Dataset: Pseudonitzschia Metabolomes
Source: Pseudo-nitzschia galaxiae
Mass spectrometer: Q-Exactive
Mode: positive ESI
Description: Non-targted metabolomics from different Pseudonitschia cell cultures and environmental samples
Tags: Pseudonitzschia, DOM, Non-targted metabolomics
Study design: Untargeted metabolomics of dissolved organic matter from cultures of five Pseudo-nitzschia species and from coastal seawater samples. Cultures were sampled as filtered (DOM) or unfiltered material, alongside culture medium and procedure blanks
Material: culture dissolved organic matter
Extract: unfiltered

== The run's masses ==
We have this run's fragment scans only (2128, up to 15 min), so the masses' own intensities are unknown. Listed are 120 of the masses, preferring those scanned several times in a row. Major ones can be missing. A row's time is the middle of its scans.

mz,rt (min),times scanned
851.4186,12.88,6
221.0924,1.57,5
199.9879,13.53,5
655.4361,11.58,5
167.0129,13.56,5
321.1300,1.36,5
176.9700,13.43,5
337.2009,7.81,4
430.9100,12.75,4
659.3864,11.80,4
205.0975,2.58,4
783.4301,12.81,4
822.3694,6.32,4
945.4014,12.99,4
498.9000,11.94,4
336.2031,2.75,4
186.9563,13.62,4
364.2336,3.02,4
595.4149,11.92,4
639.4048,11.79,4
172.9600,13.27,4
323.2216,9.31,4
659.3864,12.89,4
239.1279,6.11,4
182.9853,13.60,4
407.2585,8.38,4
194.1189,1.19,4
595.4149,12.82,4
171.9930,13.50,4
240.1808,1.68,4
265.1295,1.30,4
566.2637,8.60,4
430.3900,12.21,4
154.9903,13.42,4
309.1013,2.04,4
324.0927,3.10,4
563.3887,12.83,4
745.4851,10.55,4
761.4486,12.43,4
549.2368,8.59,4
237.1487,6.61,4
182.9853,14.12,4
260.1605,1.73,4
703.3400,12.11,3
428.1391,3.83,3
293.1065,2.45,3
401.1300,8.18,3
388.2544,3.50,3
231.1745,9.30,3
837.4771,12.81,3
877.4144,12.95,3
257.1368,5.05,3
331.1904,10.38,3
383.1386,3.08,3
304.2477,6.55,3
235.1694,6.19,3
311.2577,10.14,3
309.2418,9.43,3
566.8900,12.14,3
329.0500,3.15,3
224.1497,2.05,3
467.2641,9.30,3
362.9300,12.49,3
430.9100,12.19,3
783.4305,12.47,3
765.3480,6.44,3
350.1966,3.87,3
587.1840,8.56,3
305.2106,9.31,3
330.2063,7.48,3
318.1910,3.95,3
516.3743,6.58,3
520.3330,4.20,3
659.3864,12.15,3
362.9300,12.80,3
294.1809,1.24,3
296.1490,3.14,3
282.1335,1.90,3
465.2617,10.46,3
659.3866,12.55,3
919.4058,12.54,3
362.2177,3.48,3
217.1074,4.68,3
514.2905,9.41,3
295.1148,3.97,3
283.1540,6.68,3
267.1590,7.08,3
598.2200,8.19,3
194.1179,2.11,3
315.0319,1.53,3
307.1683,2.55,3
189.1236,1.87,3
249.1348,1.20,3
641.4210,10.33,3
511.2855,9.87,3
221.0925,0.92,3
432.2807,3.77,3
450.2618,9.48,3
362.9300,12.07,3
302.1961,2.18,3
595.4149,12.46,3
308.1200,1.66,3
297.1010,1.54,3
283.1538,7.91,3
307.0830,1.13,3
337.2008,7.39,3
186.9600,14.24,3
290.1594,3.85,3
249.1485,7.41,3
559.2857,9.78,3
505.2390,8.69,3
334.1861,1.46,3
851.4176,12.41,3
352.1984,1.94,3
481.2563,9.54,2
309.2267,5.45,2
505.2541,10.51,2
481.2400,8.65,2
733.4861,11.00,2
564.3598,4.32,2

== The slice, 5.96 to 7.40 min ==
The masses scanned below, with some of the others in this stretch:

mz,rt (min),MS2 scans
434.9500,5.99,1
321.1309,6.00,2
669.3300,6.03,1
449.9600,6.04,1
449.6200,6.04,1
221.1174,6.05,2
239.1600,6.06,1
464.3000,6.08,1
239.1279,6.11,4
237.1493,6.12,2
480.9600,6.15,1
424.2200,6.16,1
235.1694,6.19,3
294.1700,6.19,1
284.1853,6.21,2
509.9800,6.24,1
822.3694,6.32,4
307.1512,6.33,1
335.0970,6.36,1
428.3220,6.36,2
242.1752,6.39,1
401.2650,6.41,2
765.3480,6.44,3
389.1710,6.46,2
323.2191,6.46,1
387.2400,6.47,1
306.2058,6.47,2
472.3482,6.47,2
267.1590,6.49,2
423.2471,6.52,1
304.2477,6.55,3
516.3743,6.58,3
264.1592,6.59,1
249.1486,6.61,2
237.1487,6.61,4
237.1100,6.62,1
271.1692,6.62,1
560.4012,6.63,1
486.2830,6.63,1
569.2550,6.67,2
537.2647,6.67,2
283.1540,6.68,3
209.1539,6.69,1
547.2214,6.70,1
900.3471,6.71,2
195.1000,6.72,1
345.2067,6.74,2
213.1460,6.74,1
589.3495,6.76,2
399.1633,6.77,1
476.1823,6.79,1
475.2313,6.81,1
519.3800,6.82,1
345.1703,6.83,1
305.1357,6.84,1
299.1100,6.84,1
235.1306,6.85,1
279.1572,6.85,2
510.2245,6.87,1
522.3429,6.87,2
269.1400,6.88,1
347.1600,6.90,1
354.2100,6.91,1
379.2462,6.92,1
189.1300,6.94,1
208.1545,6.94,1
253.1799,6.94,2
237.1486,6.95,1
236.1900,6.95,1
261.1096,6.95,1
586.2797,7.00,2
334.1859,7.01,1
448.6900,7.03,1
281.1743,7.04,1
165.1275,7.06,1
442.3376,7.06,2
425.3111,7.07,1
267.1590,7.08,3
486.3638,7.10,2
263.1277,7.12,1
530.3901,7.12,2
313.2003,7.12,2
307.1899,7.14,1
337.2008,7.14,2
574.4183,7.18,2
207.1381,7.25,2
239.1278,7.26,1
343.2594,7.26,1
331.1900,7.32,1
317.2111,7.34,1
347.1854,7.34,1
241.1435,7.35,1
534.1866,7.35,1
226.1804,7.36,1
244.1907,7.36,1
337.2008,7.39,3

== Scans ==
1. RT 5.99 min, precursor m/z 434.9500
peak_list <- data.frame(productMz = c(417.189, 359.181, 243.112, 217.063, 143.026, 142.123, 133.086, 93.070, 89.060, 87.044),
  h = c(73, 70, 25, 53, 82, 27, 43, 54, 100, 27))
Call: Low-mass fragments fit 142.123 C8H16NO+, 133.086 C6H13O3+, 93.070 C7H9+, 89.060 C4H9O2+, 87.044 C4H7O2+. Possible markers: 133.086 (polyethylene glycol unit), 89.060 (polyethylene glycol unit).

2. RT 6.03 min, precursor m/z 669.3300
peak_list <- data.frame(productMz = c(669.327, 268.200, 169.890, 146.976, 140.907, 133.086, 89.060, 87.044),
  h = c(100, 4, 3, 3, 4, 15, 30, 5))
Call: Low-mass fragments fit 133.086 C6H13O3+, 89.060 C4H9O2+, 87.044 C4H7O2+. Possible markers: 133.086 (polyethylene glycol unit), 89.060 (polyethylene glycol unit).

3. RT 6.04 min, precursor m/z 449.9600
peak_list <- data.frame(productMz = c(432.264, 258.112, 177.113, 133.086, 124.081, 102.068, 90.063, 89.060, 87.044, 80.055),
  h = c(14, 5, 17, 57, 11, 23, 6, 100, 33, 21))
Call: Low-mass fragments fit 133.086 C6H13O3+, 89.060 C4H9O2+, 87.044 C4H7O2+. Possible markers: 133.086 (polyethylene glycol unit), 89.060 (polyethylene glycol unit).

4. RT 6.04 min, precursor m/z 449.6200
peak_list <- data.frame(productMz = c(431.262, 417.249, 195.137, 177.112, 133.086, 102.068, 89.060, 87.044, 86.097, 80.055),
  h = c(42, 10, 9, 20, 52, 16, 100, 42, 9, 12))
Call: Low-mass fragments fit 133.086 C6H13O3+, 89.060 C4H9O2+, 87.044 C4H7O2+, 86.097 C5H12N+. Possible markers: 133.086 (polyethylene glycol unit), 89.060 (polyethylene glycol unit).

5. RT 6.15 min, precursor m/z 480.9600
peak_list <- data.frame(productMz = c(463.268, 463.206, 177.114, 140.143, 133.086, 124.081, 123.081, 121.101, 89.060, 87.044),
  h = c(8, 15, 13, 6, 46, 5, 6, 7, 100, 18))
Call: Low-mass fragments fit 140.143 C9H18N+, 133.086 C6H13O3+, 123.081 C8H11O+, 121.101 C9H13+, 89.060 C4H9O2+, 87.044 C4H7O2+. Possible markers: 133.086 (polyethylene glycol unit), 89.060 (polyethylene glycol unit).

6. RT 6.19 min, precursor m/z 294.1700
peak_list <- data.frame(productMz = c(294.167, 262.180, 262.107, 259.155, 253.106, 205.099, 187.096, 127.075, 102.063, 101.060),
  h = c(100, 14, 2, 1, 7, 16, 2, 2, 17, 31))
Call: Low-mass fragments fit 127.075 C7H11O2+, 101.060 C5H9O2+.

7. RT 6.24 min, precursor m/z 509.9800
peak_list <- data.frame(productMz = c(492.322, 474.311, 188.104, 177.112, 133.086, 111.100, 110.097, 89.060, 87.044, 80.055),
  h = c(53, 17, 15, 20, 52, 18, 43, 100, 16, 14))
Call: Low-mass fragments fit 133.086 C6H13O3+, 110.097 C7H12N+, 89.060 C4H9O2+, 87.044 C4H7O2+. Possible markers: 133.086 (polyethylene glycol unit), 89.060 (polyethylene glycol unit).

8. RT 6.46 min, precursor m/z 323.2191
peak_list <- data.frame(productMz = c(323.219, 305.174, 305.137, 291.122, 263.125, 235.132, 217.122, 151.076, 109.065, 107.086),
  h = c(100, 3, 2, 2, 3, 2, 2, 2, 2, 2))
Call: Low-mass fragments fit 109.065 C7H9O+, 107.086 C8H11+.

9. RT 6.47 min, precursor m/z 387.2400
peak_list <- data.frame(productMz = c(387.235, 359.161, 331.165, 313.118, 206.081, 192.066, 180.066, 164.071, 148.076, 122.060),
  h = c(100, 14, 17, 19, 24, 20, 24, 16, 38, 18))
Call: Low-mass fragments fit 122.060 C7H8NO+.

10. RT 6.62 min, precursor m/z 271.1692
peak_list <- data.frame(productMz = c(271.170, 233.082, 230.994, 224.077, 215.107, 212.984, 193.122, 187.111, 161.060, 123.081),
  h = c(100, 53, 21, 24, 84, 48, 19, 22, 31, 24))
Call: Best ion formula, uncertain: C18H23O2+.
Fragment ions:
- 271.170: C18H23O2+ (precursor)
- 215.107: C14H15O2+ (loss of C4H8)
- 193.122: C12H17O2+ (loss of C6H6)
- 187.111: C13H15O+ (loss of C5H8O)
- 161.060: C10H9O2+ (loss of C8H14)
- 123.081: C8H11O+ (loss of C10H12O)

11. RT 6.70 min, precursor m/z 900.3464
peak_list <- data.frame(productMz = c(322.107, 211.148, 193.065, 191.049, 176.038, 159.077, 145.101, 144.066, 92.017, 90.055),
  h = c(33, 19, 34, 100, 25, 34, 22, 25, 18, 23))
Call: Low-mass fragments fit 159.077 C6H11N2O3+, 145.101 C11H13+, 144.066 C6H10NO3+, 90.055 C3H8NO2+.

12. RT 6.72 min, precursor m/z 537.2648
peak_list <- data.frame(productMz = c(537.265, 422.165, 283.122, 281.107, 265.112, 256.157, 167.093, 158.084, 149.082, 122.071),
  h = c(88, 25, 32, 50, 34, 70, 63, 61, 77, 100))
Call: Low-mass fragments fit 167.093 C7H11N4O+, 149.082 C7H9N4+, 122.071 C6H8N3+. Tentative formulas, best first: C28H37N6O3S+ 0.13.

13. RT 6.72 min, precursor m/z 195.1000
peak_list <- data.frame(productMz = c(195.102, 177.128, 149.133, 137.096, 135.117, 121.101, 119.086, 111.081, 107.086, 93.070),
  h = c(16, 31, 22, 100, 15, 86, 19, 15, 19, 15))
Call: Best ion formula, uncertain: C9H16NaO3+. The call may need more than this one scan.
Fragment ions:
- 195.102: C9H16NaO3+ (precursor)
- 137.096: C9H13O+
- 121.101: C9H13+
- 119.086: C9H11+
- 111.081: C7H11O+ (loss of C2H5NaO2)
- 107.086: C8H11+
- 93.070: C7H9+

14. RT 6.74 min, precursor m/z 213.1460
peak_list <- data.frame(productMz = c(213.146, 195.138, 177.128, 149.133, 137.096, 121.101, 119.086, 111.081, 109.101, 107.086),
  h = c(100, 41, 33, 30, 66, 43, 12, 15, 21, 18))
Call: Best ion formula, uncertain: C10H22NaO3+. Another ion of the same compound would help confirm this.

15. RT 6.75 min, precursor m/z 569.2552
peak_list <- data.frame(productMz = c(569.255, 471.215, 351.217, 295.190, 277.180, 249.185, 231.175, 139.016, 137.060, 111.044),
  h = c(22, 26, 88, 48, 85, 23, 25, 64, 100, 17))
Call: Low-mass fragments fit 137.060 C8H9O2+, 111.044 C6H7O2+. Tentative formulas, best first: C27H46KO8S+ 0.10.

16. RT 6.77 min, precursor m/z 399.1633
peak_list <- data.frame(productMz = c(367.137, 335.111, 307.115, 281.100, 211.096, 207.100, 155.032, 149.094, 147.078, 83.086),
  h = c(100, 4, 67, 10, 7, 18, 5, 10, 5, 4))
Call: Likely formula C17H28O9 ([M+Na]+, ion C17H28NaO9+).
Fragment ions:
- 367.137: C16H24NaO8+ (loss of CH4O)
- 307.115: C14H20NaO6+ (loss of C3H8O3)
- 281.100: C12H18NaO6+ (loss of C5H10O3)
- 211.096: C11H15O4+ (loss of C6H13NaO5)
- 207.100: C10H16NaO3+ (loss of C7H12O6)
- 155.032: C5H8NaO4+
- 149.094: C8H14NaO+
- 147.078: C8H12NaO+
- 83.086: C6H11+

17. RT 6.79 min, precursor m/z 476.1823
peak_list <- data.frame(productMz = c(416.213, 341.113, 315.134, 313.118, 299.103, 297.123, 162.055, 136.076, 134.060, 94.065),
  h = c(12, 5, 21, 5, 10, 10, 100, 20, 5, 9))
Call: Best ion formula, uncertain: C26H26N3O6+.
Fragment ions:
- 341.113: C18H17N2O5+ (loss of C8H9NO)
- 315.134: C17H19N2O4+ (loss of C9H7NO2)
- 299.103: C16H15N2O4+ (loss of C10H11NO2)
- 297.123: C17H17N2O3+ (loss of C9H9NO3)
- 162.055: C9H8NO2+
- 136.076: C8H10NO+
- 134.060: C8H8NO+
- 94.065: C6H8N+

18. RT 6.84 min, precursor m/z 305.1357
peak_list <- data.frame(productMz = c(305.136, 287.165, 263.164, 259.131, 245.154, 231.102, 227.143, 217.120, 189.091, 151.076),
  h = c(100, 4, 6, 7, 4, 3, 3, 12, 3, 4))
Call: Likely formula C15H22O5 ([M+Na]+, ion C15H22NaO5+). This scan alone may not settle the call.
Structure candidates for C15H22O5 [M+Na]+, most likely first:
- artemisinin, CC1CCC2C(C)C(=O)OC3OC4(C)CCC1C32OO4 16%
- CC(=O)C1CCC(C)C2CCC3(C)OC(OC=O)C12O3 7%
- CC1CCC2(O)C(C)(O)C(=O)OC23CC(C)(C)C2OC123 3%
- something else 74%
Fragment ions:
- 305.136: C15H22NaO5+ (precursor)
- 259.131: C14H20NaO3+ (loss of CH2O2)
- 231.102: C14H15O3+
- 217.120: C12H18NaO2+ (loss of C3H4O3)
- 189.091: C12H13O2+
- 151.076: C9H11O2+ (loss of C6H11NaO3)

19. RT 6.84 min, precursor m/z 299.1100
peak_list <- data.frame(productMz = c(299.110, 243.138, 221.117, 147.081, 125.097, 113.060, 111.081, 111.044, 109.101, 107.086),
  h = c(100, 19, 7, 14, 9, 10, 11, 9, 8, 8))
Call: Best ion formula, uncertain: C12H20NaO7+. Another ion of the same compound would help confirm this.
Fragment ions:
- 299.110: C12H20NaO7+ (precursor)
- 147.081: C10H11O+
- 125.097: C8H13O+ (loss of C4H7NaO6)
- 113.060: C6H9O2+ (loss of C6H11NaO5)
- 111.081: C7H11O+ (loss of C5H9NaO6)
- 111.044: C6H7O2+ (loss of C6H13NaO5)
- 109.101: C8H13+ (loss of C4H7NaO7)
- 107.086: C8H11+ (loss of C4H9NaO7)

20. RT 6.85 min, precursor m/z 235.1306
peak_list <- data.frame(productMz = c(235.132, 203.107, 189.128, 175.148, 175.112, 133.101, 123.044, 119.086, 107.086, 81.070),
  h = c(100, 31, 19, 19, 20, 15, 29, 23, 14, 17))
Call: Low-mass fragments fit 107.086 C8H11+, 81.070 C6H9+.

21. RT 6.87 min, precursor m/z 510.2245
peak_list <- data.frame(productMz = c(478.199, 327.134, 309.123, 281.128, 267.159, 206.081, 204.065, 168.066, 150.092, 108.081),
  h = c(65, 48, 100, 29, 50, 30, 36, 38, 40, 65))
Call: Best ion formula, uncertain: C27H32N3O7+.
Fragment ions:
- 478.199: C26H28N3O6+ (loss of CH4O)
- 327.134: C18H19N2O4+ (loss of C9H13NO3)
- 309.123: C18H17N2O3+
- 281.128: C17H17N2O2+
- 267.159: C15H23O4+
- 206.081: C11H12NO3+
- 204.065: C11H10NO3+
- 168.066: C8H10NO3+
- 150.092: C9H12NO+
- 108.081: C7H10N+

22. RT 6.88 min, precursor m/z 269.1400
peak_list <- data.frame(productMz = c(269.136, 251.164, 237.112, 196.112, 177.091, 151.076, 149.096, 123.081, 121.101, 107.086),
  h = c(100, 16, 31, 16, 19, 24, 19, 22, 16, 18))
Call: Low-mass fragments fit 151.076 C9H11O2+, 149.096 C10H13O+, 123.081 C8H11O+, 121.101 C9H13+, 107.086 C8H11+.

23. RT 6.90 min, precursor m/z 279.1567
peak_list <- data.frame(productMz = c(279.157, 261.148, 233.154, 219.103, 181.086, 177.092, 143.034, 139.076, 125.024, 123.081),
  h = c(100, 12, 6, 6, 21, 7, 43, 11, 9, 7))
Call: Best ion formula, uncertain: C14H24NaO4+. This scan alone may not settle the call.
Fragment ions:
- 279.157: C14H24NaO4+ (precursor)
- 181.086: C10H13O3+
- 177.092: C11H13O2+
- 143.034: C6H7O4+ (loss of C8H17Na)
- 139.076: C8H11O2+ (loss of C6H13NaO2)
- 125.024: C6H5O3+
- 123.081: C8H11O+ (loss of C6H13NaO3)

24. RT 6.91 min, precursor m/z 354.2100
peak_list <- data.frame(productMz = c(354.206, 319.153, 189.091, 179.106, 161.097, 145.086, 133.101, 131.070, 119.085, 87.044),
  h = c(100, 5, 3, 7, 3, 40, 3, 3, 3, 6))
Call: Tentative formulas, best first: C19H32NO3S+ 0.68. The first would be C19H31NO3S as [M+H]+. Under C19H32NO3S+: assigned product ions: 189.091 C12H13O2+, 179.106 C11H15O2+, 161.097 C11H13O+, 145.086 C7H13O3+, 133.101 C10H13+, 131.070 C6H11O3+, 119.085 C9H11+, 87.044 C4H7O2+.

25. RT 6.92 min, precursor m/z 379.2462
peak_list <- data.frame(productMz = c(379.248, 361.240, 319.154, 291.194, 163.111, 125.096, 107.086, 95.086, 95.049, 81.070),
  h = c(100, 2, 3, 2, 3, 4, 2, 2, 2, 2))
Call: Best ion formula, uncertain: C20H36NaO5+. This scan alone may not settle the call.
Fragment ions:
- 379.248: C20H36NaO5+ (precursor)
- 291.194: C16H28NaO3+ (loss of C4H8O2)
- 163.111: C11H15O+
- 125.096: C8H13O+
- 107.086: C8H11+
- 95.086: C7H11+
- 95.049: C6H7O+
- 81.070: C6H9+

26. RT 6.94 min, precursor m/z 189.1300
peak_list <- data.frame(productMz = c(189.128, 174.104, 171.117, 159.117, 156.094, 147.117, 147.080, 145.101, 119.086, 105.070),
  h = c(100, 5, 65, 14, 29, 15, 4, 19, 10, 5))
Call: Likely formula C13H16O ([M+H]+, ion C13H17O+).
Fragment ions:
- 189.128: C13H17O+ (precursor)
- 171.117: C13H15+ (loss of H2O)
- 159.117: C12H15+ (loss of CH2O)
- 156.094: C12H12+•
- 147.117: C11H15+ (loss of C2H2O)
- 147.080: C10H11O+ (loss of C3H6)
- 145.101: C11H13+ (loss of C2H4O)
- 119.086: C9H11+ (loss of C4H6O)
- 105.070: C8H9+ (loss of C5H8O)

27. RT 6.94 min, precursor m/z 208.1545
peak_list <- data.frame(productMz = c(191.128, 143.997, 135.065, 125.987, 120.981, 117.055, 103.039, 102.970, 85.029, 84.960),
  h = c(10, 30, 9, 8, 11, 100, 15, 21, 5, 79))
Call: Likely formula C9H18O4 ([M+NH4]+, ion C9H22NO4+). Some main peaks are unassigned, so the spectrum may be mixed.

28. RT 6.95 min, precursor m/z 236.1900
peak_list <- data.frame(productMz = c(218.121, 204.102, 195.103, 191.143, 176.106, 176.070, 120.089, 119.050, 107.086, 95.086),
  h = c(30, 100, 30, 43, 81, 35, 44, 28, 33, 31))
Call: No confident match or formula.

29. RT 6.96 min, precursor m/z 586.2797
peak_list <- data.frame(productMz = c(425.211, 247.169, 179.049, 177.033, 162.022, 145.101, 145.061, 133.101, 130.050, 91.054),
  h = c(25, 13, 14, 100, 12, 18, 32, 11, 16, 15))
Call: Best ion formula, uncertain: C27H44N3O9S+.
Fragment ions:
- 425.211: C21H33N2O5S+ (loss of C6H11NO4)
- 247.169: C16H23O2+
- 162.022: C5H8NO3S+
- 145.101: C11H13+
- 145.061: C5H9N2O3+
- 133.101: C10H13+
- 130.050: C5H8NO3+
- 91.054: C7H7+

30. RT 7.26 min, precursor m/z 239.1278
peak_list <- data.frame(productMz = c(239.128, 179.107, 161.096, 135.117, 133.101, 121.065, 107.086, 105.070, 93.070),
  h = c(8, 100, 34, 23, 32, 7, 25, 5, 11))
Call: Ion formula C13H19O4+; adduct and structure open.
Fragment ions:
- 239.128: C13H19O4+ (precursor)
- 179.107: C11H15O2+ (loss of C2H4O2)
- 161.096: C11H13O+ (loss of C2H6O3)
- 135.117: C10H15+ (loss of C3H4O4)
- 133.101: C10H13+ (loss of C3H6O4)
- 121.065: C8H9O+ (loss of C5H10O3)
- 107.086: C8H11+ (loss of C5H8O4)
- 105.070: C8H9+ (loss of C5H10O4)
- 93.070: C7H9+ (loss of C6H10O4)

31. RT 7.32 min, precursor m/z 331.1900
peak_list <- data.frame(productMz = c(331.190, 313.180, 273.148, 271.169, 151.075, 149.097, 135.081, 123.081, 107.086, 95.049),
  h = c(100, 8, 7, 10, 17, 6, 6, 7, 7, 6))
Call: Ion formula C20H27O4+; adduct and structure open.
Fragment ions:
- 331.190: C20H27O4+ (precursor)
- 313.180: C20H25O3+ (loss of H2O)
- 273.148: C17H21O3+ (loss of C3H6O)
- 271.169: C18H23O2+ (loss of C2H4O2)
- 151.075: C9H11O2+ (loss of C11H16O2)
- 149.097: C10H13O+ (loss of C10H14O3)
- 135.081: C9H11O+ (loss of C11H16O3)
- 123.081: C8H11O+
- 107.086: C8H11+
- 95.049: C6H7O+

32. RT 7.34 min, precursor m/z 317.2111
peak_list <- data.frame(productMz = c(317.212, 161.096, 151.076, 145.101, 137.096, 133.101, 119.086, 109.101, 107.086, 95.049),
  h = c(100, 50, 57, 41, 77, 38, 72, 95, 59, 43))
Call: Likely formula C20H28O3 ([M+H]+, ion C20H29O3+).
Structure candidates for C20H28O3 [M+H]+, most likely first:
- hydroxyretinoate, CC(C=CC1=C(C)C(O)CCC1(C)C)=CC=CC(C)=CC(=O)O 9%
- CC(C=CC1=C(C)C(=O)C(O)CC1(C)C)=CC=CC(C)=CCO 7%
- CC(C=CC=C(C)C=CC(=O)C1(C)CC(O)CC1(C)C)=CC=O 5%
- CC(C=CC=C(C)C=CC12OC1(C)CC(O)CC2(C)C)=CC=O (in silico) 3%
- something else 76%
Fragment ions:
- 317.212: C20H29O3+ (precursor)
- 161.096: C11H13O+ (loss of C9H16O2)
- 151.076: C9H11O2+ (loss of C11H18O)
- 145.101: C11H13+ (loss of C9H16O3)
- 137.096: C9H13O+ (loss of C11H16O2)
- 133.101: C10H13+ (loss of C10H16O3)
- 119.086: C9H11+ (loss of C11H18O3)
- 109.101: C8H13+
- 107.086: C8H11+
- 95.049: C6H7O+

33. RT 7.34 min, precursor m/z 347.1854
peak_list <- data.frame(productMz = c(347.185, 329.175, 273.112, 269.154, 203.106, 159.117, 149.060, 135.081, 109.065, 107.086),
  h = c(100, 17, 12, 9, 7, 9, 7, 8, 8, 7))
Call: Ion formula C20H27O5+; adduct and structure open.
Fragment ions:
- 347.185: C20H27O5+ (precursor)
- 329.175: C20H25O4+ (loss of H2O)
- 273.112: C16H17O4+ (loss of C4H10O)
- 269.154: C18H21O2+ (loss of C2H6O3)
- 159.117: C12H15+ (loss of C8H12O5)
- 149.060: C9H9O2+ (loss of C11H18O3)
- 135.081: C9H11O+
- 109.065: C7H9O+
- 107.086: C8H11+

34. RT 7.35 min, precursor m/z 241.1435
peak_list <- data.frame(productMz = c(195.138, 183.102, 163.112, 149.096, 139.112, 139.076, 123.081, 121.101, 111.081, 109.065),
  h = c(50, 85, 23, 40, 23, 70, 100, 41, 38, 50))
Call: Ion formula C13H21O4+; adduct and structure open.
Fragment ions:
- 195.138: C12H19O2+ (loss of CH2O2)
- 183.102: C10H15O3+ (loss of C3H6O)
- 163.112: C11H15O+ (loss of C2H6O3)
- 149.096: C10H13O+ (loss of C3H8O3)
- 139.112: C9H15O+ (loss of C4H6O3)
- 139.076: C8H11O2+ (loss of C5H10O2)
- 123.081: C8H11O+ (loss of C5H10O3)
- 121.101: C9H13+ (loss of C4H8O4)
- 111.081: C7H11O+ (loss of C6H10O3)
- 109.065: C7H9O+ (loss of C6H12O3)

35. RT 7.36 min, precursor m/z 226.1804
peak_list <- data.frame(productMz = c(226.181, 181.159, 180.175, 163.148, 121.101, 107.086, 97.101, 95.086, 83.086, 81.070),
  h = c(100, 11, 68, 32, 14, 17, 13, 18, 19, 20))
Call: Level 3: related to the [M+H-H2O]+ ion of Brassylic acid, O=C(O)CCCCCCCCCCCC(=O)O, with +HN -O (-0.9840 Da). 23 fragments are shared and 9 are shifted. Ion formula C13H24NO2+. Likely change: O replaced by NH (such as acid to amide). The scaffold is a hypothesis.
Fragment ions:
- 226.181: C13H24NO2+ (precursor)
- 181.159: C12H21O+ (loss of CH3NO)
- 180.175: C12H22N+ (loss of CH2O2)
- 163.148: C12H19+ (loss of CH5NO2)
- 121.101: C9H13+ (loss of C4H11NO2)
- 107.086: C8H11+ (loss of C5H13NO2)
- 97.101: C7H13+ (loss of C6H11NO2)
- 95.086: C7H11+ (loss of C6H13NO2)
- 83.086: C6H11+ (loss of C7H13NO2)
- 81.070: C6H9+ (loss of C7H15NO2)

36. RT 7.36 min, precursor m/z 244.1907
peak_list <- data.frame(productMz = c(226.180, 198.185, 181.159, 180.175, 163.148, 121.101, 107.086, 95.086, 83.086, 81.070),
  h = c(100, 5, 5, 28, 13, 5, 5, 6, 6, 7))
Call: Likely formula C13H25NO3 ([M+H]+, ion C13H26NO3+). Likely class: Fatty Acyls.
Structure candidates for C13H25NO3 [M+H]+, most likely first:
- 13-amino-13-oxotridecanoic acid, NC(=O)CCCCCCCCCCCC(=O)O (in silico) 21%
- something else 79%
Fragment ions:
- 226.180: C13H24NO2+ (loss of H2O)
- 198.185: C12H24NO+ (loss of CH2O2)
- 181.159: C12H21O+ (loss of CH5NO2)
- 180.175: C12H22N+ (loss of CH2O2 + H2O)
- 163.148: C12H19+
- 121.101: C9H13+
- 107.086: C8H11+
- 95.086: C7H11+ (loss of C6H15NO3)
- 83.086: C6H11+ (loss of C7H15NO3)
- 81.070: C6H9+ (loss of C7H17NO3)

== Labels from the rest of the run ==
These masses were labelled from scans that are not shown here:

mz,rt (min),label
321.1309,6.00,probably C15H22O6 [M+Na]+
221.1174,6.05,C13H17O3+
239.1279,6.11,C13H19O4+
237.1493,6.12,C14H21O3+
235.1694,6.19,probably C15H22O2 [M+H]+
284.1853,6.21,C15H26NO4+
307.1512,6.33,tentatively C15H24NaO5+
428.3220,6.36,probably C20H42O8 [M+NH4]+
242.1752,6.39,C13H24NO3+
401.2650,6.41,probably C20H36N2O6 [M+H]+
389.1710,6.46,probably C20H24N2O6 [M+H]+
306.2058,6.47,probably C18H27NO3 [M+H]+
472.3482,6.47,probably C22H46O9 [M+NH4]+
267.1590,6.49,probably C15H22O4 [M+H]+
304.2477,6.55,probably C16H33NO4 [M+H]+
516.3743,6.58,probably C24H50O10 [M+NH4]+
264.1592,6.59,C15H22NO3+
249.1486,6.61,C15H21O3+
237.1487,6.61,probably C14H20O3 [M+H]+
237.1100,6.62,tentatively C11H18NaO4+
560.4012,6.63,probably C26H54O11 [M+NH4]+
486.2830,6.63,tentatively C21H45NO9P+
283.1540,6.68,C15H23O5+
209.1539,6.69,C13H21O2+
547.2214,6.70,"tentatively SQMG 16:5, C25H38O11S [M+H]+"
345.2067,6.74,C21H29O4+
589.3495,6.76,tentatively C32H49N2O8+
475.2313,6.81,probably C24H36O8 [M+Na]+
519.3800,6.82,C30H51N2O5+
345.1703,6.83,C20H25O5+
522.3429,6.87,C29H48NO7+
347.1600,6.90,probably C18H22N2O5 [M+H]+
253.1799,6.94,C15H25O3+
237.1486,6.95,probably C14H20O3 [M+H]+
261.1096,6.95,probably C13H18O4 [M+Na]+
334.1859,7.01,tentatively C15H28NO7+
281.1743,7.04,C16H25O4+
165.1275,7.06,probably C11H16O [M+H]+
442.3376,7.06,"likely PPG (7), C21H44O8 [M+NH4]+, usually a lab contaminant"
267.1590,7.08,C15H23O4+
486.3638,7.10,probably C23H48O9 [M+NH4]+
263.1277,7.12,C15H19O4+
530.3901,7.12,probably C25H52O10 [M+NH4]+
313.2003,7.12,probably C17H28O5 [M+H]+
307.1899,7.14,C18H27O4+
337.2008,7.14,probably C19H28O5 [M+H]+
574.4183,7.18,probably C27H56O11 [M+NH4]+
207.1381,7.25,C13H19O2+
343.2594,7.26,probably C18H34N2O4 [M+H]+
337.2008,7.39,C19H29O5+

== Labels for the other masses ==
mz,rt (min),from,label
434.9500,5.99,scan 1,unknown
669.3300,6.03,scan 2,unknown
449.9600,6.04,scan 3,unknown
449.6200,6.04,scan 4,unknown
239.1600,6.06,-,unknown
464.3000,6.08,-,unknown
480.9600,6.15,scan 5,unknown
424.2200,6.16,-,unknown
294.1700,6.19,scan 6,unknown
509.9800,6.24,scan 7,unknown
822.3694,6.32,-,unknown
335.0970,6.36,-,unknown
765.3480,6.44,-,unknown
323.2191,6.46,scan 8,unknown
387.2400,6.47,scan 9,unknown
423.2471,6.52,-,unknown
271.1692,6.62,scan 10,tentatively C18H23O2+
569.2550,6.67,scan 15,unknown
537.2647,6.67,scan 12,unknown
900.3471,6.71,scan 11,unknown
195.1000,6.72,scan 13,tentatively C9H16NaO3+
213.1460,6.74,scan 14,tentatively C10H22NaO3+
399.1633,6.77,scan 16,probably C17H28O9 [M+Na]+
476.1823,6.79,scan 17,tentatively C26H26N3O6+
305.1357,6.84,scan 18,probably C15H22O5 [M+Na]+
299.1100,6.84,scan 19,tentatively C12H20NaO7+
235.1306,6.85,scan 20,unknown
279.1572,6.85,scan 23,tentatively C14H24NaO4+
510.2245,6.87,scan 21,tentatively C27H32N3O7+
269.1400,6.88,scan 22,unknown
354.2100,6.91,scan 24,unknown
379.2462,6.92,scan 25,tentatively C20H36NaO5+
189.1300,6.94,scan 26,probably C13H16O [M+H]+
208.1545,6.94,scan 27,probably C9H18O4 [M+NH4]+ (the spectrum may be mixed)
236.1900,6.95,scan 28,unknown
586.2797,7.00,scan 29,tentatively C27H44N3O9S+
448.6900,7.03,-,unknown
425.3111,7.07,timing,"probably [M+H]+ of the molecule that gives 442.3376 (likely PPG (7)), usually a lab contaminant"
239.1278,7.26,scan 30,C13H19O4+
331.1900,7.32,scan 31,C20H27O4+
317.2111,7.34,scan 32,probably C20H28O3 [M+H]+
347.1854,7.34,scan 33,C20H27O5+
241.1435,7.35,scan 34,C13H21O4+
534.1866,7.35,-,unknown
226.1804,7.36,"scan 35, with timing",probably [M+H-H2O]+ of the molecule that gives 244.1907 (C13H25NO3)
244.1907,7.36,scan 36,probably C13H25NO3 [M+H]+

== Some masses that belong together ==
- At 7.06 min, 2 masses probably come from one molecule, likely PPG (7) (C21H44O8), usually a lab contaminant: 442.3376 [M+NH4]+ and 425.3111 [M+H]+.
- At 7.36 min, 2 masses probably come from one molecule, C13H25NO3: 244.1907 [M+H]+ and 226.1804 [M+H-H2O]+.